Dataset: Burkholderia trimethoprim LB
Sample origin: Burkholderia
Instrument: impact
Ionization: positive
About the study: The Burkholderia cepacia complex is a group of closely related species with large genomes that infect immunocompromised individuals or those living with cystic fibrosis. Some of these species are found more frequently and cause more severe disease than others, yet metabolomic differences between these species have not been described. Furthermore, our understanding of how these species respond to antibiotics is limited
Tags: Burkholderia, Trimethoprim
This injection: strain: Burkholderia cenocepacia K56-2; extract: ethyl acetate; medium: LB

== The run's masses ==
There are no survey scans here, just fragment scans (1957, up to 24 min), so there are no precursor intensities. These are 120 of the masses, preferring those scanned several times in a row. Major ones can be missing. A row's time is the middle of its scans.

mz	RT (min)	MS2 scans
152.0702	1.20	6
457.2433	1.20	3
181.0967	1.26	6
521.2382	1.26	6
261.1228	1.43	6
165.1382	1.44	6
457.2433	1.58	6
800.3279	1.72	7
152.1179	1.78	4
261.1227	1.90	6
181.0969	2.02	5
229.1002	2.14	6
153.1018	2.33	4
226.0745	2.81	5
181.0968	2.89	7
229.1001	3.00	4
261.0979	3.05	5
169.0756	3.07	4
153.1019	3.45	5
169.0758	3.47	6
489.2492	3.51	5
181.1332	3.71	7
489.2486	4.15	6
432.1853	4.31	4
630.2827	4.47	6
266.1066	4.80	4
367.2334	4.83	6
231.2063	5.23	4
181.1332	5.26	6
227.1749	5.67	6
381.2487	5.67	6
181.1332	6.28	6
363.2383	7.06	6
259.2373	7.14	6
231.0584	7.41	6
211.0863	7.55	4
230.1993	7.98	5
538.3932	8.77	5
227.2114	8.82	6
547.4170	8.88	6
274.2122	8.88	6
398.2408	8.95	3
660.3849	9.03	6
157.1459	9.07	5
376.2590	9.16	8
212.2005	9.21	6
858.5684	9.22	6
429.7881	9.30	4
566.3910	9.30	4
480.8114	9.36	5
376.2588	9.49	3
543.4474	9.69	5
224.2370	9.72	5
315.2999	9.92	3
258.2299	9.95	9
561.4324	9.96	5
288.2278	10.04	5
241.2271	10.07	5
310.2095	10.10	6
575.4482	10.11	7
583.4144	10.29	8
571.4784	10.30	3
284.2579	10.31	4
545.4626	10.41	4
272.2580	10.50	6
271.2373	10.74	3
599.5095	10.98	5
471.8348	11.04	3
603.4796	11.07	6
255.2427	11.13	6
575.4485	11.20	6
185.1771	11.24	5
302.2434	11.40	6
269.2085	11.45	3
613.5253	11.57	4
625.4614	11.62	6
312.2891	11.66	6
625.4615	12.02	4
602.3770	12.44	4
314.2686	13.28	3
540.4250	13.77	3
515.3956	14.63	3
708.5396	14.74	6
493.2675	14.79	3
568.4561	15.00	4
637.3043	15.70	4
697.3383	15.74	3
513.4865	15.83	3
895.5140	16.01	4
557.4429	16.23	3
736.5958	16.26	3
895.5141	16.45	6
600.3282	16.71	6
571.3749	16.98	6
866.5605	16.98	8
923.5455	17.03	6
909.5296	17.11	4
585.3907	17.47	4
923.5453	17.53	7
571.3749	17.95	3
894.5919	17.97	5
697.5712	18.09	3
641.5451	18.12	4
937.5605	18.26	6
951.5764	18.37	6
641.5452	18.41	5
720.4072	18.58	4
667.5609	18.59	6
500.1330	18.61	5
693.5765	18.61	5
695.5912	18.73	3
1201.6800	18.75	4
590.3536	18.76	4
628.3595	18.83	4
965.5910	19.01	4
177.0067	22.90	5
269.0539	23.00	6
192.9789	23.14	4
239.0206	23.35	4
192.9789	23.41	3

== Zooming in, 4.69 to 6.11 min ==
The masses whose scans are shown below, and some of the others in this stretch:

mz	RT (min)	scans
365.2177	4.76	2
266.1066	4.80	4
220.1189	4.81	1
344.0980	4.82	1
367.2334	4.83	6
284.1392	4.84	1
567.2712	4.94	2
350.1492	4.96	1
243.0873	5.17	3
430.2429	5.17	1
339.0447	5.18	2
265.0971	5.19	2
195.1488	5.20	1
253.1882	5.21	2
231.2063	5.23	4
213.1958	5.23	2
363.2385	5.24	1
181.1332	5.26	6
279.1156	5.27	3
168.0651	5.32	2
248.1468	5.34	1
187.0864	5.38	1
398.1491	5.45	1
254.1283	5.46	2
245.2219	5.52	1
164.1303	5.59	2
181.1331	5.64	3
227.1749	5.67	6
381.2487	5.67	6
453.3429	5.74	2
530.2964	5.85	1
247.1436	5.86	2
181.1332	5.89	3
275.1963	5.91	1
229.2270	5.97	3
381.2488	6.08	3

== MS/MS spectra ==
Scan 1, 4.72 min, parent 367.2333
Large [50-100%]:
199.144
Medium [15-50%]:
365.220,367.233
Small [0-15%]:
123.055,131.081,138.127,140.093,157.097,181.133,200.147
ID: By mass alone: 157.097 C7H13N2O2+. Candidate ion formulas, none certain: C18H31N4O4+ 0.30.

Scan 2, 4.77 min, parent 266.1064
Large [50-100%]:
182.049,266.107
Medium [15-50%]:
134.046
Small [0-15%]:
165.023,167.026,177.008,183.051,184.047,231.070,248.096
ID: [M+H]+ of C11H15N5OS, probably CSc1nc(NCC=C(C)CO)c2[nH]cnc2n1. (p = 0.73). Class: Imidazopyrimidines.
Assigned peaks:
- m/z 134.046 C5H4N5+
- m/z 165.023 C6H5N4S+ from *c1nc(SC)nc2nc[nH]c12
- m/z 182.049 C6H8N5S+ from *Nc1nc(SC)nc2nc[nH]c12
- m/z 248.096 C11H14N5S+ (H2O lost)
- m/z 266.107 C11H16N5OS+ precursor
Chance of each structure for C11H15N5OS [M+H]+:
- CSc1nc(NCC=C(C)CO)c2[nH]cnc2n1 73%
- something else 27%

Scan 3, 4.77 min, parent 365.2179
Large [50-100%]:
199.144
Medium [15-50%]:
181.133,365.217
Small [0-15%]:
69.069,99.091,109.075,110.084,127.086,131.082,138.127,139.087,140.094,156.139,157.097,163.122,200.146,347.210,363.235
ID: Candidate ion formulas, none certain: C18H29N4O4+ 0.81. The first would be C18H28N4O4 as [M+H]+. If C18H29N4O4+: assigned product ions: 199.144 C10H19N2O2+, 181.133 C10H17N2O+, 163.122 C10H15N2+, 157.097 C7H13N2O2+, 139.087 C7H11N2O+, 138.127 C9H16N+, 131.082 C5H11N2O2+, 109.075 C6H9N2+, 99.091 C5H11N2+, 69.069 C5H9+.

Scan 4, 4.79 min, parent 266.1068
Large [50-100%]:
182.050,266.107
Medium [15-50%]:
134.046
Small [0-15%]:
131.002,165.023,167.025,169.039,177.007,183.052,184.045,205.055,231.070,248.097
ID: [M+H]+ of C11H15N5OS, probably CSc1nc(NCC=C(C)CO)c2[nH]cnc2n1. (p = 0.73). Class: Imidazopyrimidines.
Assigned peaks:
- m/z 134.046 C5H4N5+
- m/z 165.023 C6H5N4S+ from *c1nc(SC)nc2nc[nH]c12
- m/z 182.050 C6H8N5S+ from *Nc1nc(SC)nc2nc[nH]c12
- m/z 248.097 C11H14N5S+ (H2O lost)
- m/z 266.107 C11H16N5OS+ precursor
Chance of each structure for C11H15N5OS [M+H]+:
- CSc1nc(NCC=C(C)CO)c2[nH]cnc2n1 73%
- something else 27%

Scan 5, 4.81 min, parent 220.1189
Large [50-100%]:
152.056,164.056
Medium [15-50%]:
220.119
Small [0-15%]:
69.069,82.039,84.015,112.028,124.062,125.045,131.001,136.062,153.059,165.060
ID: Ion formula C10H14N5O+; adduct and structure open. (p = 1.00).
Assigned peaks:
- m/z 125.045 C4H5N4O+ (C6H9N lost)
- m/z 136.062 C5H6N5+ (C5H8O lost)
- m/z 152.056 C5H6N5O+ (C5H8 lost)
- m/z 164.056 C6H6N5O+ (C4H8 lost)
- m/z 220.119 C10H14N5O+ precursor

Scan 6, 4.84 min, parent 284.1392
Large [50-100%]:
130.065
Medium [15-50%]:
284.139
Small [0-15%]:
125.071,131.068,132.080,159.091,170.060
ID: [M+H]+, C16H17N3O2, c12ccccc1c(CC1NC(=O)C3CCCN3C1=O)c[nH]2, cyclo(L-Trp-L-Pro) [level 2] Regioisomers cannot be ruled out by MS2. Class: Organic acids and derivatives > Carboxylic acids and derivatives.
Assigned peaks:
- m/z 125.071 C6H9N2O+
- m/z 130.065 C9H8N+ indolylmethyl (quinolinium)
- m/z 132.080 C9H10N+ from *Cc1c[nH]c2ccccc12
- m/z 159.091 C10H11N2+ tryptophan immonium
- m/z 170.060 C11H8NO+
- m/z 284.139 C16H18N3O2+ precursor

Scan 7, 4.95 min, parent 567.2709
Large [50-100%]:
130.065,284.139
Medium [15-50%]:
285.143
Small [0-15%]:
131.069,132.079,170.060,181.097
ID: Ion formula C32H35N6O4+; adduct and structure open. (p = 1.00). Class: Carboxylic acids and derivatives.
Assigned peaks:
- m/z 130.065 C9H8N+
- m/z 170.060 C11H8NO+
- m/z 181.097 C9H13N2O2+
- m/z 284.139 C16H18N3O2+

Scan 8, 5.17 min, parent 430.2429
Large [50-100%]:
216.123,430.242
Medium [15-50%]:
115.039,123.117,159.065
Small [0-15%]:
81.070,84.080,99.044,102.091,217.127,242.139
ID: Ion formula C21H36NO8+; adduct and structure open. (p = 0.99). Class: Carboxylic acids and derivatives.
Assigned peaks:
- m/z 81.070 C6H9+
- m/z 84.080 C5H10N+
- m/z 99.044 C5H7O2+
- m/z 102.091 C5H12NO+
- m/z 115.039 C5H7O3+
- m/z 123.117 C9H15+
- m/z 159.065 C7H11O4+
- m/z 216.123 C10H18NO4+
- m/z 242.139 C12H20NO4+
- m/z 430.242 C21H36NO8+ precursor

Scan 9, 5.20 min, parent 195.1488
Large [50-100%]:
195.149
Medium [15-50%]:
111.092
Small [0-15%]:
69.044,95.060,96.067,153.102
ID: Ion formula C11H19N2O+; adduct and structure open. (p = 1.00).
Assigned peaks:
- m/z 69.044 C3H5N2+
- m/z 95.060 C5H7N2+
- m/z 111.092 C6H11N2+ (C5H8O lost)
- m/z 153.102 C8H13N2O+ (C3H6 lost)
- m/z 195.149 C11H19N2O+ precursor

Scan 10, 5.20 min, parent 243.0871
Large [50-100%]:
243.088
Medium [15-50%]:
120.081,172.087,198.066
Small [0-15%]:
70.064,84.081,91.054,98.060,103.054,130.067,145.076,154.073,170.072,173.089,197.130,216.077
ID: Tentative: lumichrome (C12H10N4O2, [M+H]+), Cc1cc2nc3[nH]c(=O)[nH]c(=O)c3nc2cc1C, or a close isomer. Belongs to Organoheterocyclic compounds > Pteridines and derivatives.
Assigned peaks:
- m/z 91.054 C7H7+
- m/z 103.054 C8H7+
- m/z 145.076 C9H9N2+ (C3H2N2O2 lost)
- m/z 170.072 C10H8N3+ (C2H3NO2 lost)
- m/z 172.087 C10H10N3+ (C2HNO2 lost)
- m/z 198.066 C11H8N3O+ (CH3NO lost)
- m/z 216.077 C11H10N3O2+ (HCN lost)
- m/z 243.088 C12H11N4O2+ precursor

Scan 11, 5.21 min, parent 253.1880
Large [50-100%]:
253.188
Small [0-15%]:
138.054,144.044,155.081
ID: Ion formula C12H26N2NaO2+; adduct and structure open. This ion alone may not settle the call.

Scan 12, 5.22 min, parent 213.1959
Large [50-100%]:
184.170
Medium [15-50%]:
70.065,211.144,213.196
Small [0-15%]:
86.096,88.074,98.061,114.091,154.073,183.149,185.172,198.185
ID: Tentative composition C12H25N2O+. (p = 0.81).
Assigned peaks:
- m/z 70.065 C4H8N+
- m/z 86.096 C5H12N+
- m/z 98.061 C5H8NO+
- m/z 183.149 C10H19N2O+ (C2H6 lost)
- m/z 184.170 C11H22NO+ (CH3N lost)
- m/z 213.196 C12H25N2O+ precursor

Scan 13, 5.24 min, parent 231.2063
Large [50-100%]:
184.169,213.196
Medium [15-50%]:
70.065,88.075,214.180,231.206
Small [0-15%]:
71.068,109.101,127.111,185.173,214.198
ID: Ion C12H27N2O2+, likely [M+H]+ of C12H26N2O2; structure open. (p = 0.91).
Assigned peaks:
- m/z 70.065 C4H8N+
- m/z 88.075 C4H10NO+
- m/z 184.169 C11H22NO+ (CH5NO lost)
- m/z 213.196 C12H25N2O+ (H2O lost)
- m/z 214.180 C12H24NO2+ (NH3 lost)
- m/z 231.206 C12H27N2O2+ precursor

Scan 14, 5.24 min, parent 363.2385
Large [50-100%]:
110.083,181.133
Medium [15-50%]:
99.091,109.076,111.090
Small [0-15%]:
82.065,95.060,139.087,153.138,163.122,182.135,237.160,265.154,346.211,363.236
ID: Best formula C19H30N4O3 as [M+H]+; not identified further.
Assigned peaks:
- m/z 95.060 C5H7N2+
- m/z 99.091 C5H11N2+
- m/z 109.076 C6H9N2+
- m/z 163.122 C10H15N2+
- m/z 181.133 C10H17N2O+
- m/z 237.160 C13H21N2O2+
- m/z 265.154 C14H21N2O3+ (C5H10N2 lost)
- m/z 346.211 C19H28N3O3+ (NH3 lost)
- m/z 363.236 C19H31N4O3+ precursor

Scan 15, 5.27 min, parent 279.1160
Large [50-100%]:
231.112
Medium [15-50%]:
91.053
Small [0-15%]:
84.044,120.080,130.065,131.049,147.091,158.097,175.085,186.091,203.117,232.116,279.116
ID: Ion C14H19N2O2S+, likely [M+H]+ of C14H18N2O2S; structure open. (p = 0.99). Class: Carboxylic acids and derivatives.
Assigned peaks:
- m/z 84.044 C4H6NO+
- m/z 91.053 C7H7+
- m/z 120.080 C8H10N+
- m/z 130.065 C9H8N+
- m/z 186.091 C12H12NO+ (C2H7NOS lost)
- m/z 203.117 C12H15N2O+ (C2H4OS lost)
- m/z 231.112 C13H15N2O2+ (CH4S lost)
- m/z 279.116 C14H19N2O2S+ precursor
Chance of each structure for C14H18N2O2S [M+H]+:
- 3-benzyl-6-(2-methylsulfanylethyl)piperazine-2,5-dione, CSCCC1NC(=O)C(Cc2ccccc2)NC1=O (in silico) 21%
- something else 79%

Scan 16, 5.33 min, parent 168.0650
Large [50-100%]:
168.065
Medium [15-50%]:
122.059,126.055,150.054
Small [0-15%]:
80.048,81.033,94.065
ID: Ion C8H10NO3+, likely [M+H]+ of C8H9NO3; structure open. (p = 0.99).
Assigned peaks:
- m/z 80.048 C5H6N+ (C3H4O3 lost)
- m/z 81.033 C5H5O+ (C3H5NO2 lost)
- m/z 94.065 C6H8N+ (C2H2O3 lost)
- m/z 122.059 C7H8NO+ (CH2O2 lost)
- m/z 126.055 C6H8NO2+ (C2H2O lost)
- m/z 150.054 C8H8NO2+ (H2O lost)
- m/z 168.065 C8H10NO3+ precursor
Chance of each structure for C8H9NO3 [M+H]+:
- 2-acetyl-3-hydroxy-1-methylpyridin-4-one, CC(=O)c1c(O)c(=O)ccn1C 6%
- Pyridoxal, Cc1ncc(CO)c(C=O)c1O 5%
- something else 89%

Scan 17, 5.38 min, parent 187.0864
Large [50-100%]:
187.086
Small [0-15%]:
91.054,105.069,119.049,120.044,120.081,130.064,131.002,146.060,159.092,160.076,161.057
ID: Ion formula C11H11N2O+; adduct and structure open. (p = 1.00).
Assigned peaks:
- m/z 91.054 C7H7+ (C4H4N2O lost)
- m/z 119.049 C8H7O+ (C3H4N2 lost)
- m/z 120.044 C7H6NO+ (C4H5N lost)
- m/z 120.081 C8H10N+ (C3HNO lost)
- m/z 130.064 C9H8N+ (C2H3NO lost)
- m/z 146.060 C9H8NO+ (C2H3N lost)
- m/z 159.092 C10H11N2+ (CO lost)
- m/z 160.076 C10H10NO+ (HCN lost)
- m/z 187.086 C11H11N2O+ precursor

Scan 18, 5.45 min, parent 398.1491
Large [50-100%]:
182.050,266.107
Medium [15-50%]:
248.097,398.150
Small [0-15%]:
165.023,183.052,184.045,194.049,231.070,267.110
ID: Tentatively 2-Methylthioribosyl-trans-zeatin, CSc1nc(NCC=C(C)CO)c2ncn(C3OC(CO)C(O)C3O)c2n1 (C16H23N5O5S, [M+H]+). (p = 0.69).
Assigned peaks:
- m/z 182.050 C6H8N5S+
- m/z 231.070 C11H11N4S+
- m/z 248.097 C13H16N2OS+•
- m/z 266.107 C11H16N5OS+
- m/z 398.150 C16H24N5O5S+ precursor
Chance of each structure for C16H23N5O5S [M+H]+:
- 2-Methylthioribosyl-trans-zeatin, CSc1nc(NCC=C(C)CO)c2ncn(C3OC(CO)C(O)C3O)c2n1 69%
- something else 31%

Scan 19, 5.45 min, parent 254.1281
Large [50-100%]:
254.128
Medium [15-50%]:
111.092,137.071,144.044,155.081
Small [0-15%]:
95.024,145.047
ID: Ion C15H16N3O+, likely [M+H]+ of C15H15N3O; structure open. (p = 0.87). Class: Indoles and derivatives.
Assigned peaks:
- m/z 95.024 C4H3N2O+
- m/z 111.092 C6H11N2+
- m/z 137.071 C7H9N2O+
- m/z 144.044 C9H6NO+
- m/z 254.128 C15H16N3O+ precursor
Chance of each structure for C15H15N3O [M+H]+:
- CCCn1ccnc1C(=O)c1c[nH]c2ccccc12 (in silico) 11%
- 2,3-bis(ethylideneamino)-1-(1H-indol-3-yl)prop-2-en-1-one, CC=NC=C(N=CC)C(=O)c1c[nH]c2ccccc12 5%
- something else 84%

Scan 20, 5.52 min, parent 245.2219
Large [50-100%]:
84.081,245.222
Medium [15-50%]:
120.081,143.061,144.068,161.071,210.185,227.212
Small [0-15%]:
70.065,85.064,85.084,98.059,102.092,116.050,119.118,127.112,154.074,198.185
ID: Tentative composition C13H29N2O2+. (p = 0.76).
Assigned peaks:
- m/z 70.065 C4H8N+
- m/z 84.081 C5H10N+
- m/z 102.092 C5H12NO+
- m/z 120.081 C8H10N+
- m/z 127.112 C8H15O+
- m/z 198.185 C12H24NO+ (CH5NO lost)
- m/z 210.185 C13H24NO+ (H2O + NH3 lost)
- m/z 227.212 C13H27N2O+ (H2O lost)
- m/z 245.222 C13H29N2O2+ precursor

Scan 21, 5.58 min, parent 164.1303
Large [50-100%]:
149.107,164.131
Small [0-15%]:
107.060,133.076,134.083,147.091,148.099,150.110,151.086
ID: By mass alone: 149.107 C9H13N2+, 107.060 C6H7N2+.

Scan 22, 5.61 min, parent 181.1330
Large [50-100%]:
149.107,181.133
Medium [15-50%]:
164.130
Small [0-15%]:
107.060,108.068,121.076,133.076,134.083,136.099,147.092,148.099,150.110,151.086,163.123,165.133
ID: Ion formula C10H17N2O+; adduct and structure open. (p = 1.00).
Assigned peaks:
- m/z 121.076 C7H9N2+ (C3H8O lost)
- m/z 133.076 C8H9N2+
- m/z 149.107 C9H13N2+ (CH4O lost)
- m/z 151.086 C8H11N2O+ (C2H6 lost)
- m/z 163.123 C10H15N2+ (H2O lost)
- m/z 164.130 C10H16N2+•
- m/z 181.133 C10H17N2O+ precursor

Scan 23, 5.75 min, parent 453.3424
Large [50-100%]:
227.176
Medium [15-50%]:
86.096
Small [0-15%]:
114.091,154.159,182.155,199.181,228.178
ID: Ion formula C24H45N4O4+; adduct and structure open. (p = 1.00). Class: Carboxylic acids and derivatives.
Assigned peaks:
- m/z 86.096 C5H12N+
- m/z 154.159 C10H20N+
- m/z 199.181 C11H23N2O+
- m/z 227.176 C12H23N2O2+

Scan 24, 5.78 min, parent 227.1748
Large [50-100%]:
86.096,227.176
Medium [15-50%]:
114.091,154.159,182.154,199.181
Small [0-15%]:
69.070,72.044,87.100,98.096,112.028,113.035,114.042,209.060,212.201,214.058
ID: Ion formula C12H23N2O2+; adduct and structure open. (p = 1.00). Class: Carboxylic acids and derivatives.
Assigned peaks:
- m/z 69.070 C5H9+
- m/z 72.044 C3H6NO+
- m/z 86.096 C5H12N+
- m/z 98.096 C6H12N+
- m/z 114.091 C6H12NO+
- m/z 154.159 C10H20N+ (C2H3NO2 lost)
- m/z 182.154 C11H20NO+ (CH3NO lost)
- m/z 199.181 C11H23N2O+ (CO lost)
- m/z 227.176 C12H23N2O2+ precursor

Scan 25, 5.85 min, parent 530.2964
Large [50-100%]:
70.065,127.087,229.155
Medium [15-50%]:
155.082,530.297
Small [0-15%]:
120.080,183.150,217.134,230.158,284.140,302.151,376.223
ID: Ion C27H40N5O6+, likely [M+H]+ of C27H39N5O6; structure open. (p = 1.00). Class: Polypeptides.
Assigned peaks:
- m/z 70.065 C4H8N+
- m/z 120.080 C8H10N+
- m/z 127.087 C6H11N2O+
- m/z 155.082 C7H11N2O2+
- m/z 229.155 C11H21N2O3+
- m/z 376.223 C20H30N3O4+
- m/z 530.297 C27H40N5O6+ precursor
Chance of each structure for C27H39N5O6 [M+H]+:
- CCC(C)C(NC(=O)C1CCCN1C(=O)C(Cc1ccccc1)NC(=O)C1CCCN1C(=O)CN)C(=O)O 49%
- CC(C)CC(NC(=O)C1CCCN1C(=O)C(Cc1ccccc1)NC(=O)C1CCCN1C(=O)CN)C(=O)O 21%
- something else 30%

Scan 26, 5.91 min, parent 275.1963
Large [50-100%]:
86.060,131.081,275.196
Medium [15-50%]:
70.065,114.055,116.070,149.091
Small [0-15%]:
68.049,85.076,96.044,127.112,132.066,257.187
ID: Ion C13H27N2O4+, likely [M+H]+ of C13H26N2O4; structure open. (p = 1.00). Class: Carboxylic acids and derivatives.
Assigned peaks:
- m/z 68.049 C4H6N+
- m/z 70.065 C4H8N+
- m/z 85.076 C4H9N2+
- m/z 86.060 C4H8NO+
- m/z 96.044 C5H6NO+
- m/z 114.055 C5H8NO2+
- m/z 116.070 C5H10NO2+
- m/z 127.112 C8H15O+
- m/z 131.081 C5H11N2O2+
- m/z 132.066 C5H10NO3+
- m/z 149.091 C5H13N2O3+
- m/z 275.196 C13H27N2O4+ precursor
Chance of each structure for C13H26N2O4 [M+H]+:
- CCCCCCCC(=O)N(O)CCCC(N)C(=O)O (in silico) 13%
- something else 87%

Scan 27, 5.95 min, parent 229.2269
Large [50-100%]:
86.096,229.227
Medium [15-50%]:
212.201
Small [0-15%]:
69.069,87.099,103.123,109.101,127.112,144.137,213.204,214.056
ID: Ion C13H29N2O+, likely [M+H]+ of C13H28N2O; structure open. (p = 0.99). Class: Carboximidic acids and derivatives.
Assigned peaks:
- m/z 86.096 C5H12N+
- m/z 103.123 C5H15N2+
- m/z 127.112 C8H15O+
- m/z 212.201 C13H26NO+ (NH3 lost)
- m/z 229.227 C13H29N2O+ precursor
Chance of each structure for C13H28N2O [M+H]+:
- N-(5-aminopentyl)octanamide, CCCCCCCC(=O)NCCCCCN (in silico) 18%
- something else 82%

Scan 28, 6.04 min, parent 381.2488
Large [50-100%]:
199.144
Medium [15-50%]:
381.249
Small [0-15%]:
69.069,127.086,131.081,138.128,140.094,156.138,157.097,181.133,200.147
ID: Tentative composition C19H33N4O4+. (p = 0.66).
Assigned peaks:
- m/z 131.081 C5H11N2O2+
- m/z 157.097 C7H13N2O2+
- m/z 181.133 C10H17N2O+
- m/z 199.144 C10H19N2O2+
- m/z 381.249 C19H33N4O4+ precursor

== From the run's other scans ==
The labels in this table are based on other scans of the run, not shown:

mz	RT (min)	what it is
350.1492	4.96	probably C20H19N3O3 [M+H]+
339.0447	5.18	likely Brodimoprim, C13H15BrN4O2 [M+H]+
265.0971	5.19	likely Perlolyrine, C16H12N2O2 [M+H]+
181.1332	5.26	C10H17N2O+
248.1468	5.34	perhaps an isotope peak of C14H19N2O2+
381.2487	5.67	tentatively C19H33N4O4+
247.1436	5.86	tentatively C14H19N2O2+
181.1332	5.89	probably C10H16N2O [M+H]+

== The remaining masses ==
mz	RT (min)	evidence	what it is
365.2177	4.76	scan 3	unknown
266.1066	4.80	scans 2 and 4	likely CSc1nc(NCC=C(C)CO)c2[nH]cnc2n1, C11H15N5OS [M+H]+
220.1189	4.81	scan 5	C10H14N5O+
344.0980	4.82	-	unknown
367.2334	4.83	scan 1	unknown
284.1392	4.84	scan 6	putatively cyclo(L-Trp-L-Pro), C16H17N3O2 [M+H]+
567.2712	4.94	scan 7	C32H35N6O4+
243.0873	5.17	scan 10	tentatively lumichrome or an isomer, C12H10N4O2 [M+H]+
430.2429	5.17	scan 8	C21H36NO8+
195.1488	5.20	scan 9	C11H19N2O+
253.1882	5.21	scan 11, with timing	probably [M+Na]+ of the molecule that gives 231.2063 (C12H26N2O2)
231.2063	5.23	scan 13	probably C12H26N2O2 [M+H]+
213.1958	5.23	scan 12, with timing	probably [M+H-H2O]+ of the molecule that gives 231.2063 (C12H26N2O2)
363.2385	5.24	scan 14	probably C19H30N4O3 [M+H]+
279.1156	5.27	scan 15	probably C14H18N2O2S [M+H]+
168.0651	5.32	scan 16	probably C8H9NO3 [M+H]+
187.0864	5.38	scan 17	C11H11N2O+
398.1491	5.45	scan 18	tentatively 2-Methylthioribosyl-trans-zeatin, C16H23N5O5S [M+H]+
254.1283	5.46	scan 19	probably C15H15N3O [M+H]+
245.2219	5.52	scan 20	tentatively C13H29N2O2+
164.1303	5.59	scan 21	unknown
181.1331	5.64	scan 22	C10H17N2O+
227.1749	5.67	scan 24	C12H23N2O2+
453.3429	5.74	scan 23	C24H45N4O4+
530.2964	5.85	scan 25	probably C27H39N5O6 [M+H]+
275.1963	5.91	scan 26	probably C13H26N2O4 [M+H]+
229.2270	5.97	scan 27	probably C13H28N2O [M+H]+
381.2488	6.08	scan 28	tentatively C19H33N4O4+

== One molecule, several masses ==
- At 5.23 min, 3 masses probably come from one molecule, C12H26N2O2: 231.2063 [M+H]+, 253.1882 [M+Na]+ and 213.1958 [M+H-H2O]+.